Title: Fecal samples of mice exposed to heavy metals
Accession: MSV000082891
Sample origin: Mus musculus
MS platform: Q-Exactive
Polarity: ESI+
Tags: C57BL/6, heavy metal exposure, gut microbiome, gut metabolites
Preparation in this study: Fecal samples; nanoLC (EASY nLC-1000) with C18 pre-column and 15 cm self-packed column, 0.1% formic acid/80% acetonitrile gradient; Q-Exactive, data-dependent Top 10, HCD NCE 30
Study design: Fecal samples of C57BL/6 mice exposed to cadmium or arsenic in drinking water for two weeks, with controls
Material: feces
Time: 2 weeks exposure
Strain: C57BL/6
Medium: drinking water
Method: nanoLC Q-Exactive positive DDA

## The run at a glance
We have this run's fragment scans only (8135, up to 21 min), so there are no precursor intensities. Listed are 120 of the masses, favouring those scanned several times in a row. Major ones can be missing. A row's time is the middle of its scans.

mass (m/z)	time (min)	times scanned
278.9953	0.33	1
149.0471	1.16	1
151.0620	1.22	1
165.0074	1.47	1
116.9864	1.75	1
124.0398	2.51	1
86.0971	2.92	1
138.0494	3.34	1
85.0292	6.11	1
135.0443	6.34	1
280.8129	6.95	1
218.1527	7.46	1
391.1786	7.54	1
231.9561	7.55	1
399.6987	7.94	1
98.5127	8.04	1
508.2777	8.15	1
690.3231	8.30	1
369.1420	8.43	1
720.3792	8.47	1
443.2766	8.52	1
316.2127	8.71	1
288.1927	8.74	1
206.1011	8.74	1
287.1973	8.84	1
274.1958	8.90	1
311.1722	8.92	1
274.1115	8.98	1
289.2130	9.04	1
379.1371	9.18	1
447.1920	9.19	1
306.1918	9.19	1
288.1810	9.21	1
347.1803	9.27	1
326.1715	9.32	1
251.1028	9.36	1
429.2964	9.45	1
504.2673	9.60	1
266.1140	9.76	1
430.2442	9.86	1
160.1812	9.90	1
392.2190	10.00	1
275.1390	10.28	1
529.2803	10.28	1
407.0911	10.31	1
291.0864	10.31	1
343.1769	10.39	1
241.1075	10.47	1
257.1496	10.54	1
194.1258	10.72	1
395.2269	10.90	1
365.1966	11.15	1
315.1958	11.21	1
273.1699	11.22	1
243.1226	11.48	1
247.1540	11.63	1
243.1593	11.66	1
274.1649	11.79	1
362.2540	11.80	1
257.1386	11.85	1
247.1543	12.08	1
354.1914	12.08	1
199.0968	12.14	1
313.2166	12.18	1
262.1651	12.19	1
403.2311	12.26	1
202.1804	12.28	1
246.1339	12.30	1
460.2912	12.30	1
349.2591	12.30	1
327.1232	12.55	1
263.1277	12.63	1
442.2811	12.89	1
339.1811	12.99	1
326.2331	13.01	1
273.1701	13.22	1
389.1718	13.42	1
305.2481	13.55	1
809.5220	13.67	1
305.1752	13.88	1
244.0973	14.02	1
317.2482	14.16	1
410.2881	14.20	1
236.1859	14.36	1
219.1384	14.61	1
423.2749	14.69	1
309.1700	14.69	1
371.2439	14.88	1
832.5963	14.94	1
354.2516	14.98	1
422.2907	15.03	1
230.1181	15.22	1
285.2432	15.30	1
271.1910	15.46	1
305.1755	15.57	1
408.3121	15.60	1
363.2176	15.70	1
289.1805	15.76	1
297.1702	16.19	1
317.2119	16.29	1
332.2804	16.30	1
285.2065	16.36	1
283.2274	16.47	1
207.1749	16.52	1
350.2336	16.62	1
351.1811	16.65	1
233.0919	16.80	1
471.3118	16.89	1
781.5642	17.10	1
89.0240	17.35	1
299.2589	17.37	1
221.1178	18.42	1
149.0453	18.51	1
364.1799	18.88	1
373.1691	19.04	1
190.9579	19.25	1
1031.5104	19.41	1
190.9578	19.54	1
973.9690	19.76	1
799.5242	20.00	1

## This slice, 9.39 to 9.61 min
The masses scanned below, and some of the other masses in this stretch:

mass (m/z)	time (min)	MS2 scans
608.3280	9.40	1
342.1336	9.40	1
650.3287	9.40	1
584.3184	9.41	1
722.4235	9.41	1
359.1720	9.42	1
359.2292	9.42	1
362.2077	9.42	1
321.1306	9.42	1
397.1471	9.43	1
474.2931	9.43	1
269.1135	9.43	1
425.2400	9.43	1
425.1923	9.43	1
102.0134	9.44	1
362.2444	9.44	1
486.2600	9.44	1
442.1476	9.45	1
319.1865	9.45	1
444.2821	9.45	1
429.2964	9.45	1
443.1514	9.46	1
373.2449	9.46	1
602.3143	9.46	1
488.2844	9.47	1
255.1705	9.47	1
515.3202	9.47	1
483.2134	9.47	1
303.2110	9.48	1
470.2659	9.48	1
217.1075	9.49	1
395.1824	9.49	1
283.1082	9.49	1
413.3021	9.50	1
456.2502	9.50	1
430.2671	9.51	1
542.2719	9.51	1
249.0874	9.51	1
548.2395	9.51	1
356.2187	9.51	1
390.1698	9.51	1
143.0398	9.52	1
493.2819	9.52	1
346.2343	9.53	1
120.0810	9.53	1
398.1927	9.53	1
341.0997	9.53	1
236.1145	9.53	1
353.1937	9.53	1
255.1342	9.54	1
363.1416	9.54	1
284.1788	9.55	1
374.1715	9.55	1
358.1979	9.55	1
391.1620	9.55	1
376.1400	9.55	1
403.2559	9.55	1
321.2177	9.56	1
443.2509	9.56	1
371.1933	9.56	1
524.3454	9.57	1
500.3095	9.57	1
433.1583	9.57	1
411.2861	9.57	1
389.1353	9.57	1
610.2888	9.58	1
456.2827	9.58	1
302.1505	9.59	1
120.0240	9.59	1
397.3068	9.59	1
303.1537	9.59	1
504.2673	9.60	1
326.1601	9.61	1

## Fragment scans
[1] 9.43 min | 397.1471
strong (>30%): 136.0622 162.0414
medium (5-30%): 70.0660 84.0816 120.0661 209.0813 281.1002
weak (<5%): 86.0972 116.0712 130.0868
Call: Ion C15H21N6O7+, likely [M+H]+ of C15H20N6O7; structure open. Likely class: Purine nucleosides.
Annotated peaks: 281.1002 C10H13N6O4+; 209.0813 C11H13O4+; 136.0622 C5H6N5+; 120.0661 C4H10NO3+; 116.0712 C5H10NO2+; 86.0972 C5H12N+; 84.0816 C5H10N+; 70.0660 C4H8N+
Candidates for C15H20N6O7 [M+H]+, with the chance of each: CC(O)C(NC(=O)Nc1ncnc2c1ncn2C1CC(O)C(CO)O1)C(=O)O (in silico): 0.22; none of these: 0.78

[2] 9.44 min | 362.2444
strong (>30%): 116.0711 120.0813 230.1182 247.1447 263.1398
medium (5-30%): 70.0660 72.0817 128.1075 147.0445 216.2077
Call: Formula candidates: C20H32N3O3+ 0.69. The first would be C20H31N3O3 as [M+H]+. Assuming C20H32N3O3+: assigned product ions: 263.1398 C14H19N2O3+, 247.1447 C14H19N2O2+, 230.1182 C14H16NO2+, 216.2077 C11H26N3O+, 147.0445 C9H7O2+, 128.1075 C7H14NO+, 120.0813 C8H10N+, 116.0711 C5H10NO2+, 72.0817 C4H10N+, 70.0660 C4H8N+. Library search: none.

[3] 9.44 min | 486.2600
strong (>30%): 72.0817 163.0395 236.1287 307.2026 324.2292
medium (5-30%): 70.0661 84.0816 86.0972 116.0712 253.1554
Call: Ion C26H36N3O6+, likely [M+H]+ of C26H35N3O6; structure open.
Annotated peaks: 324.2292 C17H30N3O3+; 307.2026 C17H27N2O3+; 253.1554 C13H21N2O3+; 236.1287 C13H18NO3+; 163.0395 C9H7O3+; 116.0712 C5H10NO2+; 86.0972 C5H12N+; 84.0816 C5H10N+; 72.0817 C4H10N+; 70.0661 C4H8N+

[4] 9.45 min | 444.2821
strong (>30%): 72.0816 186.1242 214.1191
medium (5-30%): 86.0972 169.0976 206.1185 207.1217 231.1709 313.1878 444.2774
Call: Ion C20H38N5O6+, likely [M+H]+ of C20H37N5O6; structure open.
Annotated peaks: 313.1878 C14H25N4O4+; 231.1709 C11H23N2O3+; 214.1191 C9H16N3O3+; 206.1185 C12H16NO2+; 186.1242 C8H16N3O2+; 169.0976 C8H13N2O2+; 86.0972 C5H12N+; 72.0816 C4H10N+

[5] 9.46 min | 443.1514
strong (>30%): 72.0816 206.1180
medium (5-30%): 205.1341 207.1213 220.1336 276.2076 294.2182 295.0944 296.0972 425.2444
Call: Tentatively folic acid, Nc1nc(=O)c2nc(CNc3ccc(C(=O)NC(CCC(=O)O)C(=O)O)cc3)cnc2[nH]1 or a related isomer (C19H19N7O6, [M+H]+). What was isolated is the M+1 isotope of that ion.

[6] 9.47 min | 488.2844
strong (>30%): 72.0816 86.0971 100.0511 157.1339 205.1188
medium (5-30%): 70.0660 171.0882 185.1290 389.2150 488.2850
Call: Fragments with one fitting formula: 171.0882 C6H11N4O2+, 100.0511 C3H6N3O+, 86.0971 C5H12N+, 72.0816 C4H10N+, 70.0660 C4H8N+. Often a marker: 86.0971 (leucine or isoleucine immonium); isomers are possible. No confident formula. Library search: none.

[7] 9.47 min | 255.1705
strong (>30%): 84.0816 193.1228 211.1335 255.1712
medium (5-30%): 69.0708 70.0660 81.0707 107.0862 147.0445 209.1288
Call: Ion formula probably C13H23N2O3+. Another ion of the same compound would help confirm this.
Annotated peaks: 255.1712 C13H23N2O3+ (precursor); 211.1335 C12H19O3+ loss of CH4N2; 209.1288 C11H17N2O2+ loss of C2H6O; 193.1228 C12H17O2+ loss of CH6N2O; 107.0862 C8H11+; 84.0816 C5H10N+; 81.0707 C6H9+; 70.0660 C4H8N+; 69.0708 C5H9+

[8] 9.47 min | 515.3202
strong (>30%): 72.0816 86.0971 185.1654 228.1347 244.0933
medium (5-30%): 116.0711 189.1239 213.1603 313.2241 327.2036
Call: Ion C23H43N6O7+, likely [M+H]+ of C23H42N6O7; structure open. Likely class: Polypeptides.
Annotated peaks: 327.2036 C15H27N4O4+; 313.2241 C15H29N4O3+; 244.0933 C9H14N3O5+; 228.1347 C10H18N3O3+; 213.1603 C11H21N2O2+; 189.1239 C8H17N2O3+; 185.1654 C10H21N2O+; 116.0711 C5H10NO2+; 86.0971 C5H12N+; 72.0816 C4H10N+

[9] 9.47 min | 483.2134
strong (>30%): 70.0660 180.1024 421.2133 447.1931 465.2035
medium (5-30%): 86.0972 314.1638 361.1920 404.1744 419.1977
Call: Ion C26H31N2O7+, likely [M+H]+ of C26H30N2O7; structure open.
Annotated peaks: 465.2035 C26H29N2O6+ loss of H2O; 447.1931 C26H27N2O5+ loss of 2 H2O; 421.2133 C25H29N2O4+ loss of CH2O3; 419.1977 C25H27N2O4+ loss of CH2O2 + H2O; 361.1920 C23H25N2O2+; 314.1638 C18H22N2O3+•; 180.1024 C10H14NO2+; 86.0972 C5H12N+; 70.0660 C4H8N+

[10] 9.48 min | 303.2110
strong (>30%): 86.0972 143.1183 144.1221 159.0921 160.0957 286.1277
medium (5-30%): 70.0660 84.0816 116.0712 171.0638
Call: Fragments with one fitting formula: 116.0712 C5H10NO2+, 86.0972 C5H12N+, 84.0816 C5H10N+, 70.0660 C4H8N+. Often a marker: 86.0972 (leucine or isoleucine immonium), 84.0816 (lysine or pipecolate immonium), 70.0660 (proline immonium); isomers are possible. No confident formula. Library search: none.

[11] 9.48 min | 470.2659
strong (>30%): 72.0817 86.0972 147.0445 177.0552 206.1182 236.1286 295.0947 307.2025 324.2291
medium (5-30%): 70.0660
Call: Fragments with one fitting formula: 86.0972 C5H12N+, 72.0817 C4H10N+, 70.0660 C4H8N+. Often a marker: 86.0972 (leucine or isoleucine immonium), 70.0660 (proline immonium); isomers are possible. No confident formula. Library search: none.

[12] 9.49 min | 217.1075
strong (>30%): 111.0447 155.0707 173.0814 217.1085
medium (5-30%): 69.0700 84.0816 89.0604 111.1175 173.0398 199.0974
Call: Level 4: C10H16O5 | [M+H]+.
Annotated peaks: 217.1085 C10H17O5+ (precursor); 199.0974 C10H15O4+ loss of H2O; 173.0814 C8H13O4+ loss of C2H4O; 155.0707 C8H11O3+ loss of C2H6O2; 111.1175 C8H15+; 111.0447 C6H7O2+; 89.0604 C4H9O2+; 69.0700 C5H9+

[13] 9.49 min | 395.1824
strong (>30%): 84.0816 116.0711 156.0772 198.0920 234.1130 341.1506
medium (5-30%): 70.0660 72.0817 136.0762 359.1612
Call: Composition C19H27N2O7+; not identified further.
Annotated peaks: 359.1612 C19H23N2O5+ loss of 2 H2O; 341.1506 C19H21N2O4+ loss of 3 H2O; 234.1130 C13H16NO3+; 198.0920 C13H12NO+; 136.0762 C8H10NO+; 116.0711 C5H10NO2+; 84.0816 C5H10N+; 72.0817 C4H10N+; 70.0660 C4H8N+

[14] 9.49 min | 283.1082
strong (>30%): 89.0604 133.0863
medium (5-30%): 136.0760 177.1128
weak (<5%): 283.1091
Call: Composition C16H15N2O3+; not identified further. This scan alone may not settle the call.
Annotated peaks: 283.1091 C16H15N2O3+ (precursor); 136.0760 C8H10NO+
Candidates for C16H15N2O3 [M]+, with the chance of each: O=C(O)C(Cc1c[nH]c2ccccc12)[n+]1cccc(O)c1 (in silico): 0.18; none of these: 0.82

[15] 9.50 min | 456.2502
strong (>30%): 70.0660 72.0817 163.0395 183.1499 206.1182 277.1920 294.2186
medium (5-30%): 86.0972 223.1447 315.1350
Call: Ion C25H34N3O5+, likely [M+H]+ of C25H33N3O5; structure open.
Annotated peaks: 315.1350 C17H19N2O4+; 294.2186 C16H28N3O2+; 277.1920 C16H25N2O2+; 223.1447 C12H19N2O2+; 206.1182 C12H16NO2+; 183.1499 C10H19N2O+; 163.0395 C9H7O3+; 86.0972 C5H12N+; 72.0817 C4H10N+; 70.0660 C4H8N+
Candidates for C25H33N3O5 [M+H]+, with the chance of each: O=C(C=Cc1ccc(O)c(O)c1)NCCCNCCCCNC(=O)CCc1ccc(O)cc1 (in silico): 0.06; NCCCCN(CCCNC(=O)CCc1ccc(O)cc1)C(=O)C=Cc1ccc(O)c(O)c1 (in silico): 0.04; none of these: 0.90

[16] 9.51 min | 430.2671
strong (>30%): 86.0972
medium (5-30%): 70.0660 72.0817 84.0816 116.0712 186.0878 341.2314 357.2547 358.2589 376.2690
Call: Ion C19H36N5O6+, likely [M+H]+ of C19H35N5O6; structure open.
Annotated peaks: 341.2314 C17H31N3O4+•; 186.0878 C7H12N3O3+; 116.0712 C5H10NO2+; 86.0972 C5H12N+; 84.0816 C5H10N+; 72.0817 C4H10N+; 70.0660 C4H8N+

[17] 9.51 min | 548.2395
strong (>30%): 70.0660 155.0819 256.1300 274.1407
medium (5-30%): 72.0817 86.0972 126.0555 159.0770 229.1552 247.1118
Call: Ion formula probably C22H38N5O9S+.
Annotated peaks: 274.1407 C11H20N3O5+; 256.1300 C11H18N3O4+; 229.1552 C11H21N2O3+; 159.0770 C6H11N2O3+; 155.0819 C7H11N2O2+; 126.0555 C6H8NO2+; 86.0972 C5H12N+; 72.0817 C4H10N+; 70.0660 C4H8N+

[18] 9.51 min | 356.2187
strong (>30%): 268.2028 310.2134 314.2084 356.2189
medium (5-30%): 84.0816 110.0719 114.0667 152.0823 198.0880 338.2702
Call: Tentatively N(alpha)-acetyl-N(tele)-(1,4-dihydroxynonan-3-yl)-histidine, CCCCCC(O)C(CCO)n1cnc(CC(NC(C)=O)C(=O)O)c1 (C17H29N3O5, [M+H]+).
Annotated peaks: 356.2189 C17H30N3O5+ (precursor); 314.2084 C15H28N3O4+ loss of C2H2O; 310.2134 C16H28N3O3+ loss of CH2O2; 268.2028 C14H26N3O2+ loss of C3H4O3; 198.0880 C8H12N3O3+; 152.0823 C7H10N3O+; 114.0667 C4H8N3O+; 110.0719 C5H8N3+; 84.0816 C5H10N+
Candidates for C17H29N3O5 [M+H]+, with the chance of each: N(alpha)-acetyl-N(tele)-(1,4-dihydroxynonan-3-yl)-histidine, CCCCCC(O)C(CCO)n1cnc(CC(NC(C)=O)C(=O)O)c1: 0.56; none of these: 0.44

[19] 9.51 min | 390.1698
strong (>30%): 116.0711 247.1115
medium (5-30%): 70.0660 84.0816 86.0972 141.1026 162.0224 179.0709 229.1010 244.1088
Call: Ion C16H28N3O6S+, likely [M+H]+ of C16H27N3O6S; structure open. Likely class: Carboxylic acids and derivatives.
Annotated peaks: 247.1115 C10H19N2O3S+; 244.1088 C13H14N3O2+; 229.1010 C10H17N2O2S+; 179.0709 C10H11O3+; 162.0224 C5H8NO3S+; 141.1026 C7H13N2O+; 116.0711 C5H10NO2+; 86.0972 C5H12N+; 84.0816 C5H10N+; 70.0660 C4H8N+

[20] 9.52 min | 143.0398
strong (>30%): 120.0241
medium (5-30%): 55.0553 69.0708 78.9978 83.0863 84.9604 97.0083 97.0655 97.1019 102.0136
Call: Fragments with one fitting formula: 97.0655 C6H9O+, 69.0708 C5H9+, 55.0553 C4H7+. No confident formula. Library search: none.

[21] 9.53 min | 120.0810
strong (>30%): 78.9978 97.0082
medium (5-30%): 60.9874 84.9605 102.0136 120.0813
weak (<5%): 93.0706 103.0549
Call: Composition C8H10N+; not identified further. This scan alone may not settle the call. Some main peaks are unassigned, so the spectrum may be mixed.

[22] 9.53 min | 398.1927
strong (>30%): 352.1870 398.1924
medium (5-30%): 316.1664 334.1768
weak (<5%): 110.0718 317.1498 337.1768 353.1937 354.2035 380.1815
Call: Ion formula probably C18H28N3O7+.
Annotated peaks: 398.1924 C18H28N3O7+ (precursor); 352.1870 C17H26N3O5+ loss of CH2O2; 337.1768 C17H25N2O5+ loss of CH3NO2; 334.1768 C17H24N3O4+ loss of CH2O2 + H2O; 316.1664 C17H22N3O3+

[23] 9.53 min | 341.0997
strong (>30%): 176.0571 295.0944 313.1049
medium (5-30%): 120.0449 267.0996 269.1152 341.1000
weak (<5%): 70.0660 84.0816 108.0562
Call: Tentatively Nc1nc2ncc(CN(C=O)c3ccc(C(=O)O)cc3)nc2c(=O)[nH]1 (C15H12N6O4, [M+H]+).
Annotated peaks: 341.1000 C15H13N6O4+ (precursor); 313.1049 C14H13N6O3+ loss of CO; 295.0944 C14H11N6O2+ loss of CH2O2; 269.1152 C13H13N6O+ loss of C2O3; 267.0996 C13H11N6O+ loss of C2H2O3; 176.0571 C7H6N5O+; 120.0449 C7H6NO+
Candidates for C15H12N6O4 [M+H]+, with the chance of each: Nc1nc2ncc(CN(C=O)c3ccc(C(=O)O)cc3)nc2c(=O)[nH]1: 0.55; Nc1nc2ncc(CNc3ccc(C(=O)C(=O)O)cc3)nc2c(=O)[nH]1: 0.05; none of these: 0.40

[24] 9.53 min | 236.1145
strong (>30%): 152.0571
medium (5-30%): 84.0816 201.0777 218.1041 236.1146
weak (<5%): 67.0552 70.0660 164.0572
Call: Ion C10H14N5O2+, likely [M+H]+ of C10H13N5O2; structure open. Likely class: Imidazopyrimidines.
Annotated peaks: 236.1146 C10H14N5O2+ (precursor); 218.1041 C10H12N5O+ loss of H2O; 201.0777 C10H9N4O+ loss of H2O + NH3; 152.0571 C5H6N5O+ loss of C5H8O; 84.0816 C5H10N+

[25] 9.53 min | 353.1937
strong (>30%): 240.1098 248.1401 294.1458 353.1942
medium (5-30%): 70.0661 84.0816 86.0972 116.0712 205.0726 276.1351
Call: Ion formula probably C15H25N6O4+.
Annotated peaks: 353.1942 C15H25N6O4+ (precursor); 294.1458 C14H20N3O4+ loss of CH5N3; 276.1351 C14H18N3O3+ loss of CH7N3O; 248.1401 C13H18N3O2+; 240.1098 C9H14N5O3+; 205.0726 C9H9N4O2+; 116.0712 C5H10NO2+; 86.0972 C5H12N+; 84.0816 C5H10N+; 70.0661 C4H8N+

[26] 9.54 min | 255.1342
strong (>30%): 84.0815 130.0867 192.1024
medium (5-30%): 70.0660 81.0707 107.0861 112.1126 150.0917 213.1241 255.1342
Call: Ion C12H19N2O4+, likely [M+H]+ of C12H18N2O4; structure open. Likely class: Carboxylic acids and derivatives.
Annotated peaks: 255.1342 C12H19N2O4+ (precursor); 213.1241 C10H17N2O3+ loss of C2H2O; 192.1024 C11H14NO2+ loss of CH5NO2; 150.0917 C9H12NO+; 130.0867 C6H12NO2+; 112.1126 C7H14N+; 107.0861 C8H11+; 84.0815 C5H10N+; 81.0707 C6H9+; 70.0660 C4H8N+
Candidates for C12H18N2O4 [M+H]+, with the chance of each: Pyridosine, Cc1cc(=O)c(O)cn1CCCCC(N)C(=O)O: 0.18; 6-(2-acetyl-3-hydroxypyrrol-1-yl)-2-aminohexanoic acid, CC(=O)c1c(O)ccn1CCCCC(N)C(=O)O: 0.03; none of these: 0.79

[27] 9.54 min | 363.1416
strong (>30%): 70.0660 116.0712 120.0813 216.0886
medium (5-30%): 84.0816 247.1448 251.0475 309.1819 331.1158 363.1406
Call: Mass differences fit CH4O to 331.1158. Fragments with one fitting formula: 120.0813 C8H10N+, 116.0712 C5H10NO2+, 84.0816 C5H10N+, 70.0660 C4H8N+. Often a marker: 120.0813 (phenylalanine immonium), 84.0816 (lysine or pipecolate immonium), 70.0660 (proline immonium); isomers are possible. No confident formula. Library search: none.

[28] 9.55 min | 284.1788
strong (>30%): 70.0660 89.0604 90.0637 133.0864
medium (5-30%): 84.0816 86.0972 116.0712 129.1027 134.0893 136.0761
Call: Fragments with one fitting formula: 86.0972 C5H12N+, 84.0816 C5H10N+, 70.0660 C4H8N+. Often a marker: 84.0816 (lysine or pipecolate immonium), 70.0660 (proline immonium); isomers are possible. No confident formula. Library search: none.

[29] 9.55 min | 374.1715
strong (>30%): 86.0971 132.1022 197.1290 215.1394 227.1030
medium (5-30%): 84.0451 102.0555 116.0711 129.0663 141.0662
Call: Ion C19H24N3O5+, likely [M+H]+ of C19H23N3O5; structure open. Likely class: Carboxylic acids and derivatives. This scan alone may not settle the call.
Annotated peaks: 227.1030 C10H15N2O4+; 215.1394 C10H19N2O3+; 197.1290 C10H17N2O2+; 141.0662 C6H9N2O2+; 132.1022 C6H14NO2+; 129.0663 C5H9N2O2+; 116.0711 C5H10NO2+; 102.0555 C4H8NO2+; 86.0971 C5H12N+; 84.0451 C4H6NO+

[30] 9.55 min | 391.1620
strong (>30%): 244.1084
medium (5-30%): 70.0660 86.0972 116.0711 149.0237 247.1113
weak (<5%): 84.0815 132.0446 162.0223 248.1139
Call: Ion C18H23N4O6+, likely [M+H]+ of C18H22N4O6; structure open. This scan alone may not settle the call.
Annotated peaks: 244.1084 C13H14N3O2+; 149.0237 C8H5O3+; 116.0711 C5H10NO2+; 86.0972 C5H12N+; 84.0815 C5H10N+; 70.0660 C4H8N+
Candidates for C18H22N4O6 [M+H]+, with the chance of each: NC(CCC(=O)NCC(=O)NC(Cc1c[nH]c2ccccc12)C(=O)O)C(=O)O (in silico): 0.08; NC(CCC(=O)O)C(=O)NCC(=O)NC(Cc1c[nH]c2ccccc12)C(=O)O: 0.05; NCC(=O)NC(Cc1c[nH]c2ccccc12)C(=O)NC(CCC(=O)O)C(=O)O: 0.03; NCC(=O)NC(CCC(=O)O)C(=O)NC(Cc1c[nH]c2ccccc12)C(=O)O: 0.03; none of these: 0.81

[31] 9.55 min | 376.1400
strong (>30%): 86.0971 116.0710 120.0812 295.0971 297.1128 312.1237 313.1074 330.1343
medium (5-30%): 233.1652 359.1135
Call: Composition C19H22NO7+; not identified further.
Annotated peaks: 359.1135 C19H19O7+ loss of NH3; 330.1343 C18H20NO5+ loss of CH2O2; 313.1074 C18H17O5+ loss of CH5NO2; 312.1237 C18H18NO4+ loss of CH2O2 + H2O; 297.1128 C18H17O4+ loss of CH5NO3; 295.0971 C18H15O4+; 120.0812 C8H10N+; 116.0710 C5H10NO2+; 86.0971 C5H12N+

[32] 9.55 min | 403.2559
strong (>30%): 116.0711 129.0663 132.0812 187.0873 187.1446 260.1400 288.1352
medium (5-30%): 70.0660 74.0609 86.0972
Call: Ion C18H35N4O6+, likely [M+H]+ of C18H34N4O6; structure open. This scan alone may not settle the call.
Annotated peaks: 187.1446 C9H19N2O2+; 187.0873 C11H11N2O+; 132.0812 C9H10N+; 129.0663 C5H9N2O2+; 116.0711 C5H10NO2+; 86.0972 C5H12N+; 74.0609 C3H8NO+; 70.0660 C4H8N+

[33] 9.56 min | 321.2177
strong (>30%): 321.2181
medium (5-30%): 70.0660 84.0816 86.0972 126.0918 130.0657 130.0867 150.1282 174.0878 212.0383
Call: Fragments with one fitting formula: 150.1282 C10H16N+, 130.0657 C9H8N+, 86.0972 C5H12N+, 84.0816 C5H10N+, 70.0660 C4H8N+. Often a marker: 130.0657 (indole methylene), 86.0972 (leucine or isoleucine immonium), 84.0816 (lysine or pipecolate immonium); isomers are possible. No confident formula. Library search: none.

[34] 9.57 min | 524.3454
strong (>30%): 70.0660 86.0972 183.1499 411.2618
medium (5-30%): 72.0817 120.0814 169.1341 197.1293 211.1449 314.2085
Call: Ion C26H46N5O6+, likely [M+H]+ of C26H45N5O6; structure open. Likely class: Polypeptides.
Annotated peaks: 411.2618 C20H35N4O5+; 314.2085 C15H28N3O4+; 211.1449 C11H19N2O2+; 197.1293 C10H17N2O2+; 183.1499 C10H19N2O+; 169.1341 C9H17N2O+; 120.0814 C8H10N+; 86.0972 C5H12N+; 72.0817 C4H10N+; 70.0660 C4H8N+

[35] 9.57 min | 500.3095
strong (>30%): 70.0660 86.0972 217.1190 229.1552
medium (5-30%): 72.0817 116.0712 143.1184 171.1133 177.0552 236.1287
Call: Ion C23H42N5O7+, likely [M+H]+ of C23H41N5O7; structure open.
Annotated peaks: 236.1287 C13H18NO3+; 229.1552 C11H21N2O3+; 217.1190 C9H17N2O4+; 177.0552 C10H9O3+; 171.1133 C8H15N2O2+; 143.1184 C7H15N2O+; 116.0712 C5H10NO2+; 86.0972 C5H12N+; 72.0817 C4H10N+; 70.0660 C4H8N+

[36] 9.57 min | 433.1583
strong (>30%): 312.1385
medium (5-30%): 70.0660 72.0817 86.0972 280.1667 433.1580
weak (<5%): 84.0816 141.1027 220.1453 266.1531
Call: Fragments with one fitting formula: 86.0972 C5H12N+, 72.0817 C4H10N+, 70.0660 C4H8N+. No confident formula. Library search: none.

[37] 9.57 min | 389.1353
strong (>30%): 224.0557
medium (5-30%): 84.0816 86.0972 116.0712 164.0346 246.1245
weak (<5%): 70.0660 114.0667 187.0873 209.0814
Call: Ion C19H21N2O7+, likely [M+H]+ of C19H20N2O7; structure open.
Annotated peaks: 224.0557 C10H10NO5+; 209.0814 C11H13O4+; 164.0346 C8H6NO3+; 116.0712 C5H10NO2+; 86.0972 C5H12N+; 84.0816 C5H10N+; 70.0660 C4H8N+

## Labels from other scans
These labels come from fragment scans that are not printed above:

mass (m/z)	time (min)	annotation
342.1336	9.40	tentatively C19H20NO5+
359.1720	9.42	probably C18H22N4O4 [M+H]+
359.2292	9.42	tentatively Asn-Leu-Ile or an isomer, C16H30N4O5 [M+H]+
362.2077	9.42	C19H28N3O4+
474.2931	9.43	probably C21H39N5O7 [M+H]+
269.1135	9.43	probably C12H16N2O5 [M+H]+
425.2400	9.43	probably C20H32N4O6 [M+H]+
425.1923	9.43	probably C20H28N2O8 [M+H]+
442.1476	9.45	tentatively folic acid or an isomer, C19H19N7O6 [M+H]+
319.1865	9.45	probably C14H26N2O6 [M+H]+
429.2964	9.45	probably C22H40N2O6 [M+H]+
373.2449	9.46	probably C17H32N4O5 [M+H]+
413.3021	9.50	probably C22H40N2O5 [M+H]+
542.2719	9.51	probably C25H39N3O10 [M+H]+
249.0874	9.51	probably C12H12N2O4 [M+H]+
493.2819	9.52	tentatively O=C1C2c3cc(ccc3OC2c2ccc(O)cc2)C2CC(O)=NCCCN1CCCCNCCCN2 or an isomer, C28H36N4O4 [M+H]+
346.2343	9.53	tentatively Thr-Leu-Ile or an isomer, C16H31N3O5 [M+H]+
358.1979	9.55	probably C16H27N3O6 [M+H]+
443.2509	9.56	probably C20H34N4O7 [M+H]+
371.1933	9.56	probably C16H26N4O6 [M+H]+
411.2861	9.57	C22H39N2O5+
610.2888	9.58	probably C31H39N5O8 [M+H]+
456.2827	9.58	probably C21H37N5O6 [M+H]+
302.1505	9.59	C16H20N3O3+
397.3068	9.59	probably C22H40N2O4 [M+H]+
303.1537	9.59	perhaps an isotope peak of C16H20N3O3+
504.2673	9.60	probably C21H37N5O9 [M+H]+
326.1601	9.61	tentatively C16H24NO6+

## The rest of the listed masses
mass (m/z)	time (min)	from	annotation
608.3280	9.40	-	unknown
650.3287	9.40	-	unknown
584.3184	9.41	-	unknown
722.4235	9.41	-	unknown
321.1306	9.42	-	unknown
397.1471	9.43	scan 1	probably C15H20N6O7 [M+H]+
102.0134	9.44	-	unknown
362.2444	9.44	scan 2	unknown
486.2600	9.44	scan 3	probably C26H35N3O6 [M+H]+
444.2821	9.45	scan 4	probably C20H37N5O6 [M+H]+
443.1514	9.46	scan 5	perhaps an isotope peak of C19H20N7O6+
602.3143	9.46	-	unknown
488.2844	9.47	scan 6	unknown
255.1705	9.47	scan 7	tentatively C13H23N2O3+
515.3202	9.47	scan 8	probably C23H42N6O7 [M+H]+
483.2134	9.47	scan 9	probably C26H30N2O7 [M+H]+
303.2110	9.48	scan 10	unknown
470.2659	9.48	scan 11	unknown
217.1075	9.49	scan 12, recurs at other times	probably C10H16O5 [M+H]+ (perhaps background, or a peak's tail)
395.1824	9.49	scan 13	C19H27N2O7+
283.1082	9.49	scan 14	probably C16H15N2O3+
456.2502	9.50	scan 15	probably C25H33N3O5 [M+H]+
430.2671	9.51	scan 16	probably C19H35N5O6 [M+H]+
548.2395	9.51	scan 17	tentatively C22H38N5O9S+
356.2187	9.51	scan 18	tentatively N(alpha)-acetyl-N(tele)-(1,4-dihydroxynonan-3-yl)-histidine, C17H29N3O5 [M+H]+
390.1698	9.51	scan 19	probably C16H27N3O6S [M+H]+
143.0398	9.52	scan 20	unknown
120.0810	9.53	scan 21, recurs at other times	probably C8H10N+ (the spectrum may be mixed) (perhaps background, or a peak's tail)
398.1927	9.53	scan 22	tentatively C18H28N3O7+
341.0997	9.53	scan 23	tentatively Nc1nc2ncc(CN(C=O)c3ccc(C(=O)O)cc3)nc2c(=O)[nH]1, C15H12N6O4 [M+H]+
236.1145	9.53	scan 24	probably C10H13N5O2 [M+H]+
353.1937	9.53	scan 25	tentatively C15H25N6O4+
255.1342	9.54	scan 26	probably C12H18N2O4 [M+H]+
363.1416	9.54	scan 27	unknown
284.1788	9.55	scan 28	unknown
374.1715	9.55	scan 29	probably C19H23N3O5 [M+H]+
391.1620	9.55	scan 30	probably C18H22N4O6 [M+H]+
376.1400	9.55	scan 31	C19H22NO7+
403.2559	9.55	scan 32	probably C18H34N4O6 [M+H]+
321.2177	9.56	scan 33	unknown
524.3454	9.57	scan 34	probably C26H45N5O6 [M+H]+
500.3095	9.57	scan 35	probably C23H41N5O7 [M+H]+
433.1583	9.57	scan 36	unknown
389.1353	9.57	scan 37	probably C19H20N2O7 [M+H]+
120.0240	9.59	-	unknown